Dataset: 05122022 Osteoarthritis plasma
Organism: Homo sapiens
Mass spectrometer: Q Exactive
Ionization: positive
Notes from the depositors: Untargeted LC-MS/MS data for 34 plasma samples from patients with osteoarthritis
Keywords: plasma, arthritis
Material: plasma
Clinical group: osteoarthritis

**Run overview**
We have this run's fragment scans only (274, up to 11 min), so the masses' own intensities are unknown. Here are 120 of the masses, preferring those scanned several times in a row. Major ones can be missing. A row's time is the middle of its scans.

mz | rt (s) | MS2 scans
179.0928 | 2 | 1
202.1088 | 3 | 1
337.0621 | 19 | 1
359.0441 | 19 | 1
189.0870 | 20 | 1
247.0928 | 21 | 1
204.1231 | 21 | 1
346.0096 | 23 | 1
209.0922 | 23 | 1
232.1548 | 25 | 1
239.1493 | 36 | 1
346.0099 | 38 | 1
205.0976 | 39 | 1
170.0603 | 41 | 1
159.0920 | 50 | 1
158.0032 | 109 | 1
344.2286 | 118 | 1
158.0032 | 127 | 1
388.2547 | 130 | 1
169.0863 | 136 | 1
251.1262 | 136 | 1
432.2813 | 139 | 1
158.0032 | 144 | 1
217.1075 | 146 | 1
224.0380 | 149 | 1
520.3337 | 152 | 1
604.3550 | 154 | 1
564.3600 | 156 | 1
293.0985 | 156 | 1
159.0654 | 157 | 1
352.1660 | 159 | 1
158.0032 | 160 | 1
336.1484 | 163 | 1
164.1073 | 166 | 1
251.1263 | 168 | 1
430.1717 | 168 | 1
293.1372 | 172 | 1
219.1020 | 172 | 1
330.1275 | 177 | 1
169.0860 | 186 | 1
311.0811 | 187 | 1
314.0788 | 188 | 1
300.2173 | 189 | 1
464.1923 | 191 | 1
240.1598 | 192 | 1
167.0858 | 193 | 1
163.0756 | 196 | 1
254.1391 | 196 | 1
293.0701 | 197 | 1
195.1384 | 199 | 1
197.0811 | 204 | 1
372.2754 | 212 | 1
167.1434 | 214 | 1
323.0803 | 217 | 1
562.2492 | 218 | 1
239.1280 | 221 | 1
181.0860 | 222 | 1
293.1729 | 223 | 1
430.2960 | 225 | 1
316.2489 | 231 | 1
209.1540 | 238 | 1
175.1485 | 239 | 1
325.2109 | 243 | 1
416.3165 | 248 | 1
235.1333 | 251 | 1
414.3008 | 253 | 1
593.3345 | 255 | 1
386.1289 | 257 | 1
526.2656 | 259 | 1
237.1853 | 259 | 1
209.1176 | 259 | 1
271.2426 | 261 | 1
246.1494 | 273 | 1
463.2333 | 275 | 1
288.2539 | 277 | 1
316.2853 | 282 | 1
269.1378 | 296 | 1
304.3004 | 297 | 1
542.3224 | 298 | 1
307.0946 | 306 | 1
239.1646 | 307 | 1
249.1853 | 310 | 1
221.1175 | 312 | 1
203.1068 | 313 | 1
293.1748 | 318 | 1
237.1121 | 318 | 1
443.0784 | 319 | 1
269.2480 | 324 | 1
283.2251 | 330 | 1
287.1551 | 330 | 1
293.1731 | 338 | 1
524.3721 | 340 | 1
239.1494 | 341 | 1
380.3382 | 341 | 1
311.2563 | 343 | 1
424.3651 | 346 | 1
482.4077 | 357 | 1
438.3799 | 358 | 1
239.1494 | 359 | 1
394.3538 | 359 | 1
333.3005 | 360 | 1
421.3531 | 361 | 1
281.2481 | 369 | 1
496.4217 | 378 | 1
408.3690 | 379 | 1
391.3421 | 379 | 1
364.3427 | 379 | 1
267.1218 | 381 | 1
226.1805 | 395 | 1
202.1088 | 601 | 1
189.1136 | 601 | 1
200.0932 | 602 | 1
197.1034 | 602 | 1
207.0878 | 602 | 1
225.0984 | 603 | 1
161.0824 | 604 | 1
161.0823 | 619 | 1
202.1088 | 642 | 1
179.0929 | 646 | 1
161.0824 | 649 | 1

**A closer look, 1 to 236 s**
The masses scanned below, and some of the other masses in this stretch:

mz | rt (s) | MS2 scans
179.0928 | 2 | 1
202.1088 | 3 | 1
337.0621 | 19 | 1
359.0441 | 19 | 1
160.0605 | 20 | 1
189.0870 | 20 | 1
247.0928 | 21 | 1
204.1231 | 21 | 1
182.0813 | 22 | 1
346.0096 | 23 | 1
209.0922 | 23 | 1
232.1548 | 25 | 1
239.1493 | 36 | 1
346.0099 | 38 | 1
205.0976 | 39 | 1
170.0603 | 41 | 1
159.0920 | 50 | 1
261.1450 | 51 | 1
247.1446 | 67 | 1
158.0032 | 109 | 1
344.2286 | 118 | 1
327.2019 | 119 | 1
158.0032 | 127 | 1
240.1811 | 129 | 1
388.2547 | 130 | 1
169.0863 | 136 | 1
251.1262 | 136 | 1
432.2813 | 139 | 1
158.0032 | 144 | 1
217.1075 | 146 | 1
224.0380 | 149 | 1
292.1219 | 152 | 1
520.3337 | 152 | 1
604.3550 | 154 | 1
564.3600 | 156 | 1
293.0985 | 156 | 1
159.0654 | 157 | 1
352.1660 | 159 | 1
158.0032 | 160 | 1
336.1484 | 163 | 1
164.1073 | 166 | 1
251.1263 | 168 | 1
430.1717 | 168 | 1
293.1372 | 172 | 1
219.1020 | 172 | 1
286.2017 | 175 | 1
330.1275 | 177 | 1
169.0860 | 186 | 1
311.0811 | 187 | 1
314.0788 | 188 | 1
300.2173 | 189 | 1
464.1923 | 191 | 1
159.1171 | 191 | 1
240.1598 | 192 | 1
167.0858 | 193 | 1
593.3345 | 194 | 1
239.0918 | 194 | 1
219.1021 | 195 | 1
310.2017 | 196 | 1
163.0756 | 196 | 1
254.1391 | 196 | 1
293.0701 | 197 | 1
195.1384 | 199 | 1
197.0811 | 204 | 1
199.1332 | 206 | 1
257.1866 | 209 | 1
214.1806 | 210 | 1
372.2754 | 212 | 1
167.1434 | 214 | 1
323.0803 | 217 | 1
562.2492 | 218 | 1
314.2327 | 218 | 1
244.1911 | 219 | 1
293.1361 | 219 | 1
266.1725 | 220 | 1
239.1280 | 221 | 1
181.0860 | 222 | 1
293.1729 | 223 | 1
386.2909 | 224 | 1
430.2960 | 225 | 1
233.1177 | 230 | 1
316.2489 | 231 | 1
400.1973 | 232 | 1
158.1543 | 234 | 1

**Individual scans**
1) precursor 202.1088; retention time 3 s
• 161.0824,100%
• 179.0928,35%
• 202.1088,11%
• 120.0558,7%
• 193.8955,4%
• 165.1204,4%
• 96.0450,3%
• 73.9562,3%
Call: Composition C10H12N5+; not identified further. This scan alone may not settle the call.
Peak assignments:
202.1088: C10H12N5+ (precursor)
161.0824: C8H9N4+ (loss of C2H3N)
120.0558: C6H6N3+ (loss of C4H6N2)

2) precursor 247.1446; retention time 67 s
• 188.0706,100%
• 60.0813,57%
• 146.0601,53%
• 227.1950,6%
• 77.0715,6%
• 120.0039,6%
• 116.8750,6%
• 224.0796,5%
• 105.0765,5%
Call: [M]+ of C14H19N2O2, probably Hypaphorine, C[N+](C)(C)C(Cc1c[nH]c2ccccc12)C(=O)O. Class: Carboxylic acids and derivatives.
Candidates for C14H19N2O2 [M]+, with the chance of each:
Hypaphorine, C[N+](C)(C)C(Cc1c[nH]c2ccccc12)C(=O)O, p=0.88
none of these, p=0.12
Peak assignments:
188.0706: C11H10NO2+ from *C(Cc1c[nH]c2ccccc12)C(=O)O
146.0601: C9H8NO+
77.0715: C2H9N2O+
60.0813: C3H10N+ protonated trimethylamine

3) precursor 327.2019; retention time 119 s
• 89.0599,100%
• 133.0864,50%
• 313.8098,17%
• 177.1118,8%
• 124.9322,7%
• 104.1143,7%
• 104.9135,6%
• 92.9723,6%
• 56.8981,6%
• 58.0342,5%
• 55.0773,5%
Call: [M+H]+ of C14H30O8, probably heptaethylene glycol, OCCOCCOCCOCCOCCOCCOCCO. Class: Organooxygen compounds. This scan alone may not settle the call.
Candidates for C14H30O8 [M+H]+, with the chance of each:
heptaethylene glycol, OCCOCCOCCOCCOCCOCCOCCO, p=0.90
none of these, p=0.10
Peak assignments:
177.1118: C8H17O4+ from *CCOCCOCCOCCO
133.0864: C6H13O3+ from *CCOCCOCCO
89.0599: C4H9O2+ from *CCOCCO

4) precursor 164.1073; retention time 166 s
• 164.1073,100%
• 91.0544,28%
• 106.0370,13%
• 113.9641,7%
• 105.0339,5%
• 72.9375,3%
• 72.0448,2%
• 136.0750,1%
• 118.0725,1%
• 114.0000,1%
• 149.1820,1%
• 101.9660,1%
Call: Best ion formula, uncertain: C10H14NO+. This spectrum alone may not be enough to confirm it.
Peak assignments:
164.1073: C10H14NO+ (precursor)
136.0750: C8H10NO+ (loss of C2H4)
105.0339: C7H5O+ (loss of C3H9N)
91.0544: C7H7+ (loss of C3H7NO)
72.0448: C3H6NO+ (loss of C7H8)

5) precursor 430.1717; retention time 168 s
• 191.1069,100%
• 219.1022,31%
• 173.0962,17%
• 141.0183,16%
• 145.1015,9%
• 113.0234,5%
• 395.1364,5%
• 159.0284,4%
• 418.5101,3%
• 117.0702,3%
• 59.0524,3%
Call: Tentatively CC(Cc1ccc(C(C)C(=O)OC2OC(C(=O)O)C(O)C(O)C2O)cc1)C(=O)O or a related isomer (C19H24O10, [M+NH4]+).
Candidates for C19H24O10 [M+NH4]+, with the chance of each:
CC(Cc1ccc(C(C)C(=O)OC2OC(C(=O)O)C(O)C(O)C2O)cc1)C(=O)O, p=0.17
none of these, p=0.83
Peak assignments:
219.1022: C13H15O3+
191.1069: C12H15O2+
173.0962: C12H13O+
159.0284: C6H7O5+
145.1015: C11H13+
141.0183: C6H5O4+
113.0234: C5H5O3+

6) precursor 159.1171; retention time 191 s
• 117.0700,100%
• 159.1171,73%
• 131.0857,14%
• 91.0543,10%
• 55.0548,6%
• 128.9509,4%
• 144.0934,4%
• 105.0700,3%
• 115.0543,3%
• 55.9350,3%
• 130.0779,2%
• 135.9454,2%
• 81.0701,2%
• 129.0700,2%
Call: Composition C12H15+; not identified further. May be an in-source fragment.
Peak assignments:
159.1171: C12H15+ (precursor)
131.0857: C10H11+ (loss of C2H4)
117.0700: C9H9+ (loss of C3H6)
91.0543: C7H7+ (loss of C5H8)
55.0548: C4H7+

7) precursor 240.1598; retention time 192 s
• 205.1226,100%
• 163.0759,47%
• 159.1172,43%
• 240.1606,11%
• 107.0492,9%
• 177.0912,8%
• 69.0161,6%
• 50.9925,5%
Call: [M+NH4]+ of C13H18O3, probably 2-Hydroxyibuprofen, CC(C(=O)O)c1ccc(CC(C)(C)O)cc1. Class: Phenylpropanoic acids.
Candidates for C13H18O3 [M+NH4]+, with the chance of each:
2-Hydroxyibuprofen, CC(C(=O)O)c1ccc(CC(C)(C)O)cc1, p=0.80
none of these, p=0.20
Peak assignments:
240.1606: C13H22NO3+ (precursor)
205.1226: C13H17O2+ (loss of H2O + NH3)
177.0912: C11H13O2+
163.0759: C10H11O2+ from *Cc1ccc(C(C)C(=O)O)cc1
159.1172: C12H15+
107.0492: C7H7O+

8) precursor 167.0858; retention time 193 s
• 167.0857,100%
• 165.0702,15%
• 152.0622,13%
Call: Composition C13H11+; not identified further.

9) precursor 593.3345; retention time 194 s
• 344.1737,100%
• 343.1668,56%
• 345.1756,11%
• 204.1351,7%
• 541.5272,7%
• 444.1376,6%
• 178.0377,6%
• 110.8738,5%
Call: Likely formula C33H44N4O6 ([M+H]+, ion C33H45N4O6+). Class: Tetrapyrroles and derivatives.
Candidates for C33H44N4O6 [M+H]+, with the chance of each:
CCC1=C(C)C(Cc2[nH]c(C=C3N=C(CC4NC(=O)C(C)C4CC)C(C)=C3CCC(=O)O)c(CCC(=O)O)c2C)NC1=O (in silico), p=0.16
none of these, p=0.84
Peak assignments:
344.1737: C19H24N2O4+•
204.1351: C8H18N3O3+

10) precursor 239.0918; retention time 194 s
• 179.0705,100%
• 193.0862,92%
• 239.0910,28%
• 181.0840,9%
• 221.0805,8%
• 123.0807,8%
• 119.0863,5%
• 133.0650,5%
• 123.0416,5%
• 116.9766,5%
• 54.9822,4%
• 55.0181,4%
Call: Likely formula C12H14O5 ([M+H]+, ion C12H15O5+).
Candidates for C12H14O5 [M+H]+, with the chance of each:
3-carboxy-4-methyl-5-propylene-2-furanpropanoic acid, CC=Cc1oc(CCC(=O)O)c(C(=O)O)c1C, p=0.22
3,4-dimethyl-5-carboxyethyl-2-furanacrylic acid, Cc1c(C=CC(=O)O)oc(CCC(=O)O)c1C, p=0.14
CC1=CC(=O)C(CC(=O)O)(CC(=O)O)C(C)=C1, p=0.04
CC1=CC=C(C)C(CC(=O)O)(CC(=O)O)C1=O, p=0.03
none of these, p=0.57
Peak assignments:
239.0910: C12H15O5+ (precursor)
221.0805: C12H13O4+ (loss of H2O)
193.0862: C11H13O3+ (loss of CH2O2)
179.0705: C10H11O3+ (loss of C2H4O2)
133.0650: C9H9O+
123.0807: C8H11O+
119.0863: C9H11+
55.0181: C3H3O+

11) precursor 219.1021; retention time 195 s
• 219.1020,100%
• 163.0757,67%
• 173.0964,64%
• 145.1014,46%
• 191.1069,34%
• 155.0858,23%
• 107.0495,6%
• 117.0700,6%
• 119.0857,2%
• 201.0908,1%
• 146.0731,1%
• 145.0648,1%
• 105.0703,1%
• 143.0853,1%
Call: Composition C13H15O3+; not identified further. Class: Phenylpropanoic acids.
Peak assignments:
219.1020: C13H15O3+ (precursor)
191.1069: C12H15O2+ (loss of CO)
173.0964: C12H13O+ (loss of CH2O2)
163.0757: C10H11O2+ (loss of C3H4O)
155.0858: C12H11+ (loss of CH2O2 + H2O)
145.1014: C11H13+ (loss of C2H2O3)
117.0700: C9H9+
107.0495: C7H7O+

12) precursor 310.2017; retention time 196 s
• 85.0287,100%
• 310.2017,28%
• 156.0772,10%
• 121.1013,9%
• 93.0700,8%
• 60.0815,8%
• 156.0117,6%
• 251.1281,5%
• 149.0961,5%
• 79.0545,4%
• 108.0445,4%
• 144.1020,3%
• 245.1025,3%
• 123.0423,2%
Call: Lipid: CAR 10:3 (C17H27NO4, [M+H]+).
Peak assignments:
310.2017: C17H28NO4+ (precursor)
251.1281: C14H19O4+ (loss of C3H9N)
149.0961: C10H13O+
121.1013: C9H13+
93.0700: C7H9+
85.0287: C4H5O2+
79.0545: C6H7+
60.0815: C3H10N+

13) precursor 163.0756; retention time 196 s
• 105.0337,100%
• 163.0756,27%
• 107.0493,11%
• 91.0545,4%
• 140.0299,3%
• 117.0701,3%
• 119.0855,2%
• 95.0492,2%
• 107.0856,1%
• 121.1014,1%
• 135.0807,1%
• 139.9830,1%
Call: Composition C10H11O2+; not identified further. May be an in-source fragment.
Peak assignments:
163.0756: C10H11O2+ (precursor)
107.0493: C7H7O+ (loss of C3H4O)
105.0337: C7H5O+ (loss of C3H6O)

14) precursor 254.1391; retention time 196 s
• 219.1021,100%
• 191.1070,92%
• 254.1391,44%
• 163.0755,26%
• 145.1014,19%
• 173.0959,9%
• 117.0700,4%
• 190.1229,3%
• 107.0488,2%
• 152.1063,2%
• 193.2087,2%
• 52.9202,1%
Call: Composition C13H20NO4+; not identified further. Class: Phenylpropanoic acids.
Peak assignments:
254.1391: C13H20NO4+ (precursor)
219.1021: C13H15O3+ (loss of H2O + NH3)
191.1070: C12H15O2+ (loss of CH5NO2)
173.0959: C12H13O+
163.0755: C10H11O2+ (loss of C3H9NO2)
145.1014: C11H13+

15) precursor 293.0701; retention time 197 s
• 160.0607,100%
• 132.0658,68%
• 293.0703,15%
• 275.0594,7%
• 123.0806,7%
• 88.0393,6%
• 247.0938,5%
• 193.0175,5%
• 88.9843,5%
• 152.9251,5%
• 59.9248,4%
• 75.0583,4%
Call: By mass alone: 123.0806 C8H11O+, 88.0393 C3H6NO2+. No formula scored well. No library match.

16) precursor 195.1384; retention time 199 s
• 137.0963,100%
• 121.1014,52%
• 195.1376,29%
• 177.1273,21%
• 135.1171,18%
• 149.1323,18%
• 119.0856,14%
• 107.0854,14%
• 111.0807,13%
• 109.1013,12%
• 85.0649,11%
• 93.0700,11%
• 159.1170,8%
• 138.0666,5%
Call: Composition C12H19O2+; not identified further.
Peak assignments:
195.1376: C12H19O2+ (precursor)
177.1273: C12H17O+ (loss of H2O)
159.1170: C12H15+ (loss of 2 H2O)
149.1323: C11H17+ (loss of CH2O2)
137.0963: C9H13O+ (loss of C3H6O)
135.1171: C10H15+ (loss of C2H4O2)
121.1014: C9H13+ (loss of C3H6O2)
119.0856: C9H11+ (loss of C3H8O2)
111.0807: C7H11O+ (loss of C5H8O)
109.1013: C8H13+ (loss of C4H6O2)
107.0854: C8H11+ (loss of C4H8O2)
93.0700: C7H9+
85.0649: C5H9O+

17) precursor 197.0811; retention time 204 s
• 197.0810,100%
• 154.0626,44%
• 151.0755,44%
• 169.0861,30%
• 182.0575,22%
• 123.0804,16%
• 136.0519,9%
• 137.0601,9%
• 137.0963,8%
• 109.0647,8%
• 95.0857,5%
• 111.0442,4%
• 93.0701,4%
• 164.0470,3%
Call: Likely formula C10H12O4 ([M+H]+, ion C10H13O4+).
Candidates for C10H12O4 [M+H]+, with the chance of each:
2,6-dimethoxy-3,5-dimethylcyclohexa-2,5-diene-1,4-dione, COC1=C(C)C(=O)C(C)=C(OC)C1=O, p=0.07
Aurantiogliocladin, COC1=C(OC)C(=O)C(C)=C(C)C1=O, p=0.05
4,5-dimethoxy-3,6-dimethylcyclohexa-3,5-diene-1,2-dione, COC1=C(C)C(=O)C(=O)C(C)=C1OC, p=0.04
none of these, p=0.84
Peak assignments:
197.0810: C10H13O4+ (precursor)
182.0575: C9H10O4+•
169.0861: C9H13O3+ (loss of CO)
154.0626: C8H10O3+•
151.0755: C9H11O2+ (loss of CH2O2)
137.0601: C8H9O2+ (loss of C2H4O2)
136.0519: C8H8O2+•
123.0804: C8H11O+ (loss of C2H2O3)
111.0442: C6H7O2+ (loss of C4H6O2)
109.0647: C7H9O+ (loss of C3H4O3)
95.0857: C7H11+
93.0701: C7H9+

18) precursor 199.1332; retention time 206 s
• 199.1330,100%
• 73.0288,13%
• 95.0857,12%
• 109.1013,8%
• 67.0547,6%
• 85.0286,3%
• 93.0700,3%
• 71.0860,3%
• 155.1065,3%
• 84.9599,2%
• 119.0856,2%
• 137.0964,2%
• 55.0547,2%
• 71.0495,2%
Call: Composition C11H19O3+; not identified further.
Peak assignments:
199.1330: C11H19O3+ (precursor)
155.1065: C9H15O2+ (loss of C2H4O)
137.0964: C9H13O+ (loss of C2H6O2)
119.0856: C9H11+
109.1013: C8H13+ (loss of C3H6O3)
95.0857: C7H11+
93.0700: C7H9+
85.0286: C4H5O2+
73.0288: C3H5O2+
71.0860: C5H11+
71.0495: C4H7O+
67.0547: C5H7+
55.0547: C4H7+

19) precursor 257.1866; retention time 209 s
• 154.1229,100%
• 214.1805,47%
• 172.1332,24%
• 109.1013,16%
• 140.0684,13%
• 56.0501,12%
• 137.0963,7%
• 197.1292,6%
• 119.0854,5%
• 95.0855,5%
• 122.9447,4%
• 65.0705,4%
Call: Precursor loses HNCO to 214.1805. Candidate ion formulas, none certain: C13H25N2O3+ 0.83. The first would be C13H24N2O3 as [M+H]+. Assuming C13H25N2O3+: assigned ions: 214.1805 C12H24NO2+, 197.1292 C10H17N2O2+, 172.1332 C9H18NO2+, 154.1229 C9H16NO+, 137.0963 C9H13O+, 119.0854 C9H11+, 109.1013 C8H13+, 95.0855 C7H11+, 56.0501 C3H6N+. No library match.

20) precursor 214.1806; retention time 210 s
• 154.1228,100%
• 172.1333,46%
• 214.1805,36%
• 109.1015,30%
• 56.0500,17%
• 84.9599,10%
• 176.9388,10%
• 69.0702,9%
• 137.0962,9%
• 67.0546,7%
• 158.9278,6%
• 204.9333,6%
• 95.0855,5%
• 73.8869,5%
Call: Likely formula C12H23NO2 ([M+H]+, ion C12H24NO2+).
Peak assignments:
214.1805: C12H24NO2+ (precursor)
172.1333: C9H18NO2+ (loss of C3H6)
154.1228: C9H16NO+ (loss of C3H8O)
137.0962: C9H13O+
109.1015: C8H13+
95.0855: C7H11+
69.0702: C5H9+
67.0546: C5H7+
56.0500: C3H6N+

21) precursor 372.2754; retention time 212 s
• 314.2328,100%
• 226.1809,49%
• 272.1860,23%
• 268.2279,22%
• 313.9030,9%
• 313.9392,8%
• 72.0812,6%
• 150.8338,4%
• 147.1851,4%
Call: Best ion formula, uncertain: C20H38NO5+.
Peak assignments:
314.2328: C17H32NO4+ (loss of C3H6O)
272.1860: C14H26NO4+
268.2279: C16H30NO2+
226.1809: C13H24NO2+
72.0812: C4H10N+

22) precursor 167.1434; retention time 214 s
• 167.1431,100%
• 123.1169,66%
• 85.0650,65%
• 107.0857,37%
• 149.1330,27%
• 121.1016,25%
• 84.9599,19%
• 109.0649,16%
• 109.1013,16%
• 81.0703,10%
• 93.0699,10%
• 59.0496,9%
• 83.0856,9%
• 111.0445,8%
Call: Composition C11H19O+; not identified further.
Peak assignments:
167.1431: C11H19O+ (precursor)
149.1330: C11H17+ (loss of H2O)
123.1169: C9H15+ (loss of C2H4O)
121.1016: C9H13+ (loss of C2H6O)
109.1013: C8H13+ (loss of C3H6O)
109.0649: C7H9O+ (loss of C4H10)
107.0857: C8H11+ (loss of C3H8O)
93.0699: C7H9+ (loss of C4H10O)
85.0650: C5H9O+ (loss of C6H10)
83.0856: C6H11+ (loss of C5H8O)
81.0703: C6H9+ (loss of C5H10O)
59.0496: C3H7O+

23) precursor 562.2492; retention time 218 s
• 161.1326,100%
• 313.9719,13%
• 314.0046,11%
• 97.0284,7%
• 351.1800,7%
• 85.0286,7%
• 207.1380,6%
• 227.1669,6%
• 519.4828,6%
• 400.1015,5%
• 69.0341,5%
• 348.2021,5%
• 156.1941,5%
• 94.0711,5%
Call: Likely formula C25H36O13 ([M+NH4]+, ion C25H40NO13+). Class: Organooxygen compounds.
Peak assignments:
351.1800: C19H27O6+
348.2021: C16H30NO7+
207.1380: C13H19O2+
161.1326: C12H17+
97.0284: C5H5O2+
85.0286: C4H5O2+
69.0341: C4H5O+

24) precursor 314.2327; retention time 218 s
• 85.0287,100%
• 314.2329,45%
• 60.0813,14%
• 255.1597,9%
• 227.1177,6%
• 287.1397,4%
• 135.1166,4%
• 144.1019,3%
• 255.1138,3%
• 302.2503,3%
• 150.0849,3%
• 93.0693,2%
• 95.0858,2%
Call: Lipid: CAR 10:1 (C17H31NO4, [M+H]+).
Peak assignments:
314.2329: C17H32NO4+ (precursor)
255.1597: C14H23O4+ (loss of C3H9N)
135.1166: C10H15+
85.0287: C4H5O2+
60.0813: C3H10N+

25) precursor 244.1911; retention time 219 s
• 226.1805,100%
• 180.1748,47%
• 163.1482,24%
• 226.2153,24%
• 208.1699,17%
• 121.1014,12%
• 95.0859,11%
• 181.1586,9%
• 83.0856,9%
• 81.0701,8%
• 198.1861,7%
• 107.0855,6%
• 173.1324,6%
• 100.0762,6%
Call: Likely formula C13H25NO3 ([M+H]+, ion C13H26NO3+). Class: Fatty Acyls.
Candidates for C13H25NO3 [M+H]+, with the chance of each:
13-amino-13-oxotridecanoic acid, NC(=O)CCCCCCCCCCCC(=O)O (in silico), p=0.21
none of these, p=0.79
Peak assignments:
226.1805: C13H24NO2+ (loss of H2O)
208.1699: C13H22NO+ (loss of 2 H2O)
198.1861: C12H24NO+ (loss of CH2O2)
181.1586: C12H21O+ (loss of CH5NO2)
180.1748: C12H22N+ (loss of CH2O2 + H2O)
173.1324: C13H17+
163.1482: C12H19+
121.1014: C9H13+
107.0855: C8H11+
100.0762: C5H10NO+
95.0859: C7H11+
83.0856: C6H11+
81.0701: C6H9+

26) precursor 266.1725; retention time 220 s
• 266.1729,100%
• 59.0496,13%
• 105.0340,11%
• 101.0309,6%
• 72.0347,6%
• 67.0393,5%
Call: Comes out with scan 25, and together they fit one molecule, C13H25NO3, as [M+H]+ there and [M+Na]+ here. The ion is then C13H25NNaO3+.
Peak assignments:
266.1729: C13H25NNaO3+ (precursor)
105.0340: C7H5O+
59.0496: C3H7O+

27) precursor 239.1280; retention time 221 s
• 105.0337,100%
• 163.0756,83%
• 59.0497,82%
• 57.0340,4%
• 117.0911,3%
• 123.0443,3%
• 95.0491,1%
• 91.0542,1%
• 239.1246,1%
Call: Likely formula C13H18O4 ([M+H]+, ion C13H19O4+).
Candidates for C13H18O4 [M+H]+, with the chance of each:
2-[2-(2-methoxyethoxy)ethoxy]-1-phenylethanone, COCCOCCOCC(=O)c1ccccc1, p=0.14
1-(2-hydroxypropoxy)propan-2-yl benzoate, CC(O)COCC(C)OC(=O)c1ccccc1, p=0.09
none of these, p=0.77
Peak assignments:
163.0756: C10H11O2+ (loss of C3H8O2)
105.0337: C7H5O+
59.0497: C3H7O+

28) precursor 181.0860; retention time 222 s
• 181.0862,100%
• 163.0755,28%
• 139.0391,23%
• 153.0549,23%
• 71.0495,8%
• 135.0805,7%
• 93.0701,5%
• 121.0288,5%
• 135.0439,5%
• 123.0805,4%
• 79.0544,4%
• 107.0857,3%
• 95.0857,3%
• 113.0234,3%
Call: Likely formula C10H12O3 ([M+H]+, ion C10H13O3+).
Candidates for C10H12O3 [M+H]+, with the chance of each:
1-(2,4-Dihydroxyphenyl)-1-butanone, CCCC(=O)c1ccc(O)cc1O, p=0.07
4-hydroxy-6-[(E)-pent-1-enyl]pyran-2-one, CCCC=Cc1cc(O)cc(=O)o1, p=0.05
none of these, p=0.88
Peak assignments:
181.0862: C10H13O3+ (precursor)
163.0755: C10H11O2+ (loss of H2O)
153.0549: C8H9O3+ (loss of C2H4)
139.0391: C7H7O3+ (loss of C3H6)
135.0805: C9H11O+ (loss of CH2O2)
135.0439: C8H7O2+ (loss of C2H6O)
123.0805: C8H11O+ (loss of C2H2O2)
121.0288: C7H5O2+ (loss of C3H8O)
113.0234: C5H5O3+ (loss of C5H8)
107.0857: C8H11+ (loss of C2H2O3)
95.0857: C7H11+ (loss of C3H2O3)
93.0701: C7H9+ (loss of C3H4O3)
79.0544: C6H7+
71.0495: C4H7O+

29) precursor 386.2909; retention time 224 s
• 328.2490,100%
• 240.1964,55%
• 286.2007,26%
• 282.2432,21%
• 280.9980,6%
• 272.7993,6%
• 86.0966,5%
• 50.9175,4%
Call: Composition C21H40NO5+; not identified further.
Peak assignments:
328.2490: C18H34NO4+ (loss of C3H6O)
282.2432: C17H32NO2+
240.1964: C14H26NO2+
86.0966: C5H12N+

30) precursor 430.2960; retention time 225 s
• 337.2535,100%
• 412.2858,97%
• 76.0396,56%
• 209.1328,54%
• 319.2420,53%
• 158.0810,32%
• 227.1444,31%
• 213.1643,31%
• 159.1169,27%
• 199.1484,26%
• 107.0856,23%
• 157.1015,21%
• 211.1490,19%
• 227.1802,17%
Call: Neutral formula C26H43NO6 ([M+H-2H2O]+); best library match glycocholic acid, SMILES C(=O)(CCC(C)C1CCC2C3C(O)CC4CC(O)CCC4(C)C3CC(O)C12C)NCC(=O)O. Compound class: Lipids and lipid-like molecules > Steroids and steroid derivatives.
Peak assignments:
412.2858: C26H38NO3+ (loss of H2O)
337.2535: C24H33O+ (loss of C2H7NO3)
319.2420: C24H31+
227.1802: C17H23+
213.1643: C16H21+
211.1490: C16H19+
209.1328: C16H17+
199.1484: C15H19+
159.1169: C12H15+
158.0810: C7H12NO3+ from *C(C)CCC(=O)NCC(=O)O
157.1015: C12H13+
107.0856: C8H11+
76.0396: C2H6NO2+

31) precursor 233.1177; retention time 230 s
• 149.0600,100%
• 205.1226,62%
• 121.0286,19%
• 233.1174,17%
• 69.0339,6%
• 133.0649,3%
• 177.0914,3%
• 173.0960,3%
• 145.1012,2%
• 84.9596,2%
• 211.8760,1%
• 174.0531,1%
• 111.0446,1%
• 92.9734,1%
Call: Composition C14H17O3+; not identified further. Class: Organooxygen compounds.
Peak assignments:
233.1174: C14H17O3+ (precursor)
205.1226: C13H17O2+ (loss of CO)
149.0600: C9H9O2+ (loss of C5H8O)
121.0286: C7H5O2+
69.0339: C4H5O+

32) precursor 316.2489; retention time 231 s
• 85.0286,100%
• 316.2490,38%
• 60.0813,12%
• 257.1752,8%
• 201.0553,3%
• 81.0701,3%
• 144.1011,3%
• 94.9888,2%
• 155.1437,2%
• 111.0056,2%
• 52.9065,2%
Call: [M+H]+ of CAR 10:0, C17H33NO4; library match, given at the level the spectrum supports.
Peak assignments:
316.2490: C17H34NO4+ (precursor)
257.1752: C14H25O4+ (loss of C3H9N)
155.1437: C10H19O+
85.0286: C4H5O2+
81.0701: C6H9+
60.0813: C3H10N+

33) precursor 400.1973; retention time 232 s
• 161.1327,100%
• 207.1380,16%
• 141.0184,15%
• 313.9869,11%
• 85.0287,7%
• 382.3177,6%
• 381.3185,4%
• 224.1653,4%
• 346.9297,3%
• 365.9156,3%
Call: Tentatively CC(C)Cc1ccc(C(C)C(=O)OC2OC(C(=O)O)C(O)C(O)C2O)cc1 or a related isomer (C19H26O8, [M+NH4]+). Class: Organooxygen compounds.
Peak assignments:
207.1380: C13H19O2+
161.1327: C12H17+
141.0184: C6H5O4+
85.0287: C4H5O2+

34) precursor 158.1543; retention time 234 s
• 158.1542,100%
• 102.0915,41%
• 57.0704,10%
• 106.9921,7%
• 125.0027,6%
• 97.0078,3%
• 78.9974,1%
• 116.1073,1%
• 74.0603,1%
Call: Likely formula C9H19NO ([M+H]+, ion C9H20NO+).
Peak assignments:
158.1542: C9H20NO+ (precursor)
102.0915: C5H12NO+ (loss of C4H8)
57.0704: C4H9+

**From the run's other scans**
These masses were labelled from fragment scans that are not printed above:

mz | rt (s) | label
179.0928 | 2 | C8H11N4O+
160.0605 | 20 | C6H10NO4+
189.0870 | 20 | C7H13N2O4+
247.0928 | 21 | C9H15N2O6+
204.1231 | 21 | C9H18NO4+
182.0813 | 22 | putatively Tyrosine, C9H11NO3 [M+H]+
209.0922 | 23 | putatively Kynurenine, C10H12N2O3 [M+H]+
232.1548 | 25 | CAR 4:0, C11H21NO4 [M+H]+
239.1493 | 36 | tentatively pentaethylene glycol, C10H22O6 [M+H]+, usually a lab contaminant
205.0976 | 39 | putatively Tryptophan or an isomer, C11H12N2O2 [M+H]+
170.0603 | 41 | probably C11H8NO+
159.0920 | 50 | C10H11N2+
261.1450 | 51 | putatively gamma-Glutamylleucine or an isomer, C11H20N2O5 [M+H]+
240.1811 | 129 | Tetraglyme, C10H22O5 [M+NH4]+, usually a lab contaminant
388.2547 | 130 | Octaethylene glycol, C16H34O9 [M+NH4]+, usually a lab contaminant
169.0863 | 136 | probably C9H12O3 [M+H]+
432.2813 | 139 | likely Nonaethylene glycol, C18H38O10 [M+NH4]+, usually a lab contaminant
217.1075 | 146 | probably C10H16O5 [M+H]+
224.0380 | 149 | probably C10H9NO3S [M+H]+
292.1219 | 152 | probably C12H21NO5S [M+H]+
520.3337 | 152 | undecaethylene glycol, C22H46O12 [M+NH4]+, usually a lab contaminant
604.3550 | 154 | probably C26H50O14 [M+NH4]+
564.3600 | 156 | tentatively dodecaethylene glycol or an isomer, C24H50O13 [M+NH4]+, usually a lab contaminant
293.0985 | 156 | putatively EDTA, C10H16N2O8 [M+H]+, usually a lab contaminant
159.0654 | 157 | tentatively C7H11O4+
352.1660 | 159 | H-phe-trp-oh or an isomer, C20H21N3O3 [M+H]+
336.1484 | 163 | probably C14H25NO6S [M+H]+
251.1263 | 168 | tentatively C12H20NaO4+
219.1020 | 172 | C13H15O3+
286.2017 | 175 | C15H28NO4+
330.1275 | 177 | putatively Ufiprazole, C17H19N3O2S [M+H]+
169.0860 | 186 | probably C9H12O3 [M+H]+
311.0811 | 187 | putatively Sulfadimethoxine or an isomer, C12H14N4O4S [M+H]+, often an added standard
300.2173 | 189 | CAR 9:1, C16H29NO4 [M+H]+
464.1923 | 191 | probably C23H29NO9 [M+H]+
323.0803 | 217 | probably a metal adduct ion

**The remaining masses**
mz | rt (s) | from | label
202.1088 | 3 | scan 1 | probably C10H12N5+
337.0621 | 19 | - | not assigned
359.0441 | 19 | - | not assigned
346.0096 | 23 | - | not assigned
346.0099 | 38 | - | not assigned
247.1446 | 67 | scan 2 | likely Hypaphorine, C14H19N2O2 [M]+
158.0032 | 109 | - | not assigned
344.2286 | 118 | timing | probably [M+NH4]+ of the molecule that gives 327.2019 (likely heptaethylene glycol), usually a lab contaminant
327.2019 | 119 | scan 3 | likely heptaethylene glycol, C14H30O8 [M+H]+, usually a lab contaminant
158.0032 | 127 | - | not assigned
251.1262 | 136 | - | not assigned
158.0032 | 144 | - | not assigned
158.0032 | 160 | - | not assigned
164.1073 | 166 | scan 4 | tentatively C10H14NO+
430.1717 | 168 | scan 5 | tentatively CC(Cc1ccc(C(C)C(=O)OC2OC(C(=O)O)C(O)C(O)C2O)cc1)C(=O)O or an isomer, C19H24O10 [M+NH4]+
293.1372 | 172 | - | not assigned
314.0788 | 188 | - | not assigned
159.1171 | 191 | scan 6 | C12H15+
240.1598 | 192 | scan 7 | likely 2-Hydroxyibuprofen, C13H18O3 [M+NH4]+
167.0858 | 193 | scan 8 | probably C13H11+
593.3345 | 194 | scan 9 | probably C33H44N4O6 [M+H]+
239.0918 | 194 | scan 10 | probably C12H14O5 [M+H]+
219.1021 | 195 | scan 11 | C13H15O3+
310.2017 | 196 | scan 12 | CAR 10:3, C17H27NO4 [M+H]+
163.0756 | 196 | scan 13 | C10H11O2+
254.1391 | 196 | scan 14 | C13H20NO4+
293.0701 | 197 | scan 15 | not assigned
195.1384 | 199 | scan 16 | C12H19O2+
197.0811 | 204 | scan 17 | probably C10H12O4 [M+H]+
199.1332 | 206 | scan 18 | C11H19O3+
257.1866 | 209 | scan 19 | not assigned
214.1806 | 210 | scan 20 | probably C12H23NO2 [M+H]+
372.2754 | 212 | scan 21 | tentatively C20H38NO5+
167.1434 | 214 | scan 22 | C11H19O+
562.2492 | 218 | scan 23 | probably C25H36O13 [M+NH4]+
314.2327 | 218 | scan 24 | CAR 10:1, C17H31NO4 [M+H]+
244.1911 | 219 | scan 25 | probably C13H25NO3 [M+H]+
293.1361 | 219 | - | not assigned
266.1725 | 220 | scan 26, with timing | probably [M+Na]+ of the molecule that gives 244.1911 (C13H25NO3)
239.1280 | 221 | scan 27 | probably C13H18O4 [M+H]+
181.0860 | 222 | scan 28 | probably C10H12O3 [M+H]+
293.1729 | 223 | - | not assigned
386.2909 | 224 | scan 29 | C21H40NO5+
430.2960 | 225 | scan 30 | putatively glycocholic acid, C26H43NO6 [M+H-2H2O]+
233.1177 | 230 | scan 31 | C14H17O3+
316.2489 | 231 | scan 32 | putatively CAR 10:0, C17H33NO4 [M+H]+
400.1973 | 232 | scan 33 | tentatively CC(C)Cc1ccc(C(C)C(=O)OC2OC(C(=O)O)C(O)C(O)C2O)cc1 or an isomer, C19H26O8 [M+NH4]+
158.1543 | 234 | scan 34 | probably C9H19NO [M+H]+

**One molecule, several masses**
- At 119 s, 2 masses probably come from one molecule, likely heptaethylene glycol (C14H30O8), usually a lab contaminant: 327.2019 [M+H]+ and 344.2286 [M+NH4]+.
- At 219 s, 2 masses probably come from one molecule, C13H25NO3: 244.1911 [M+H]+ and 266.1725 [M+Na]+.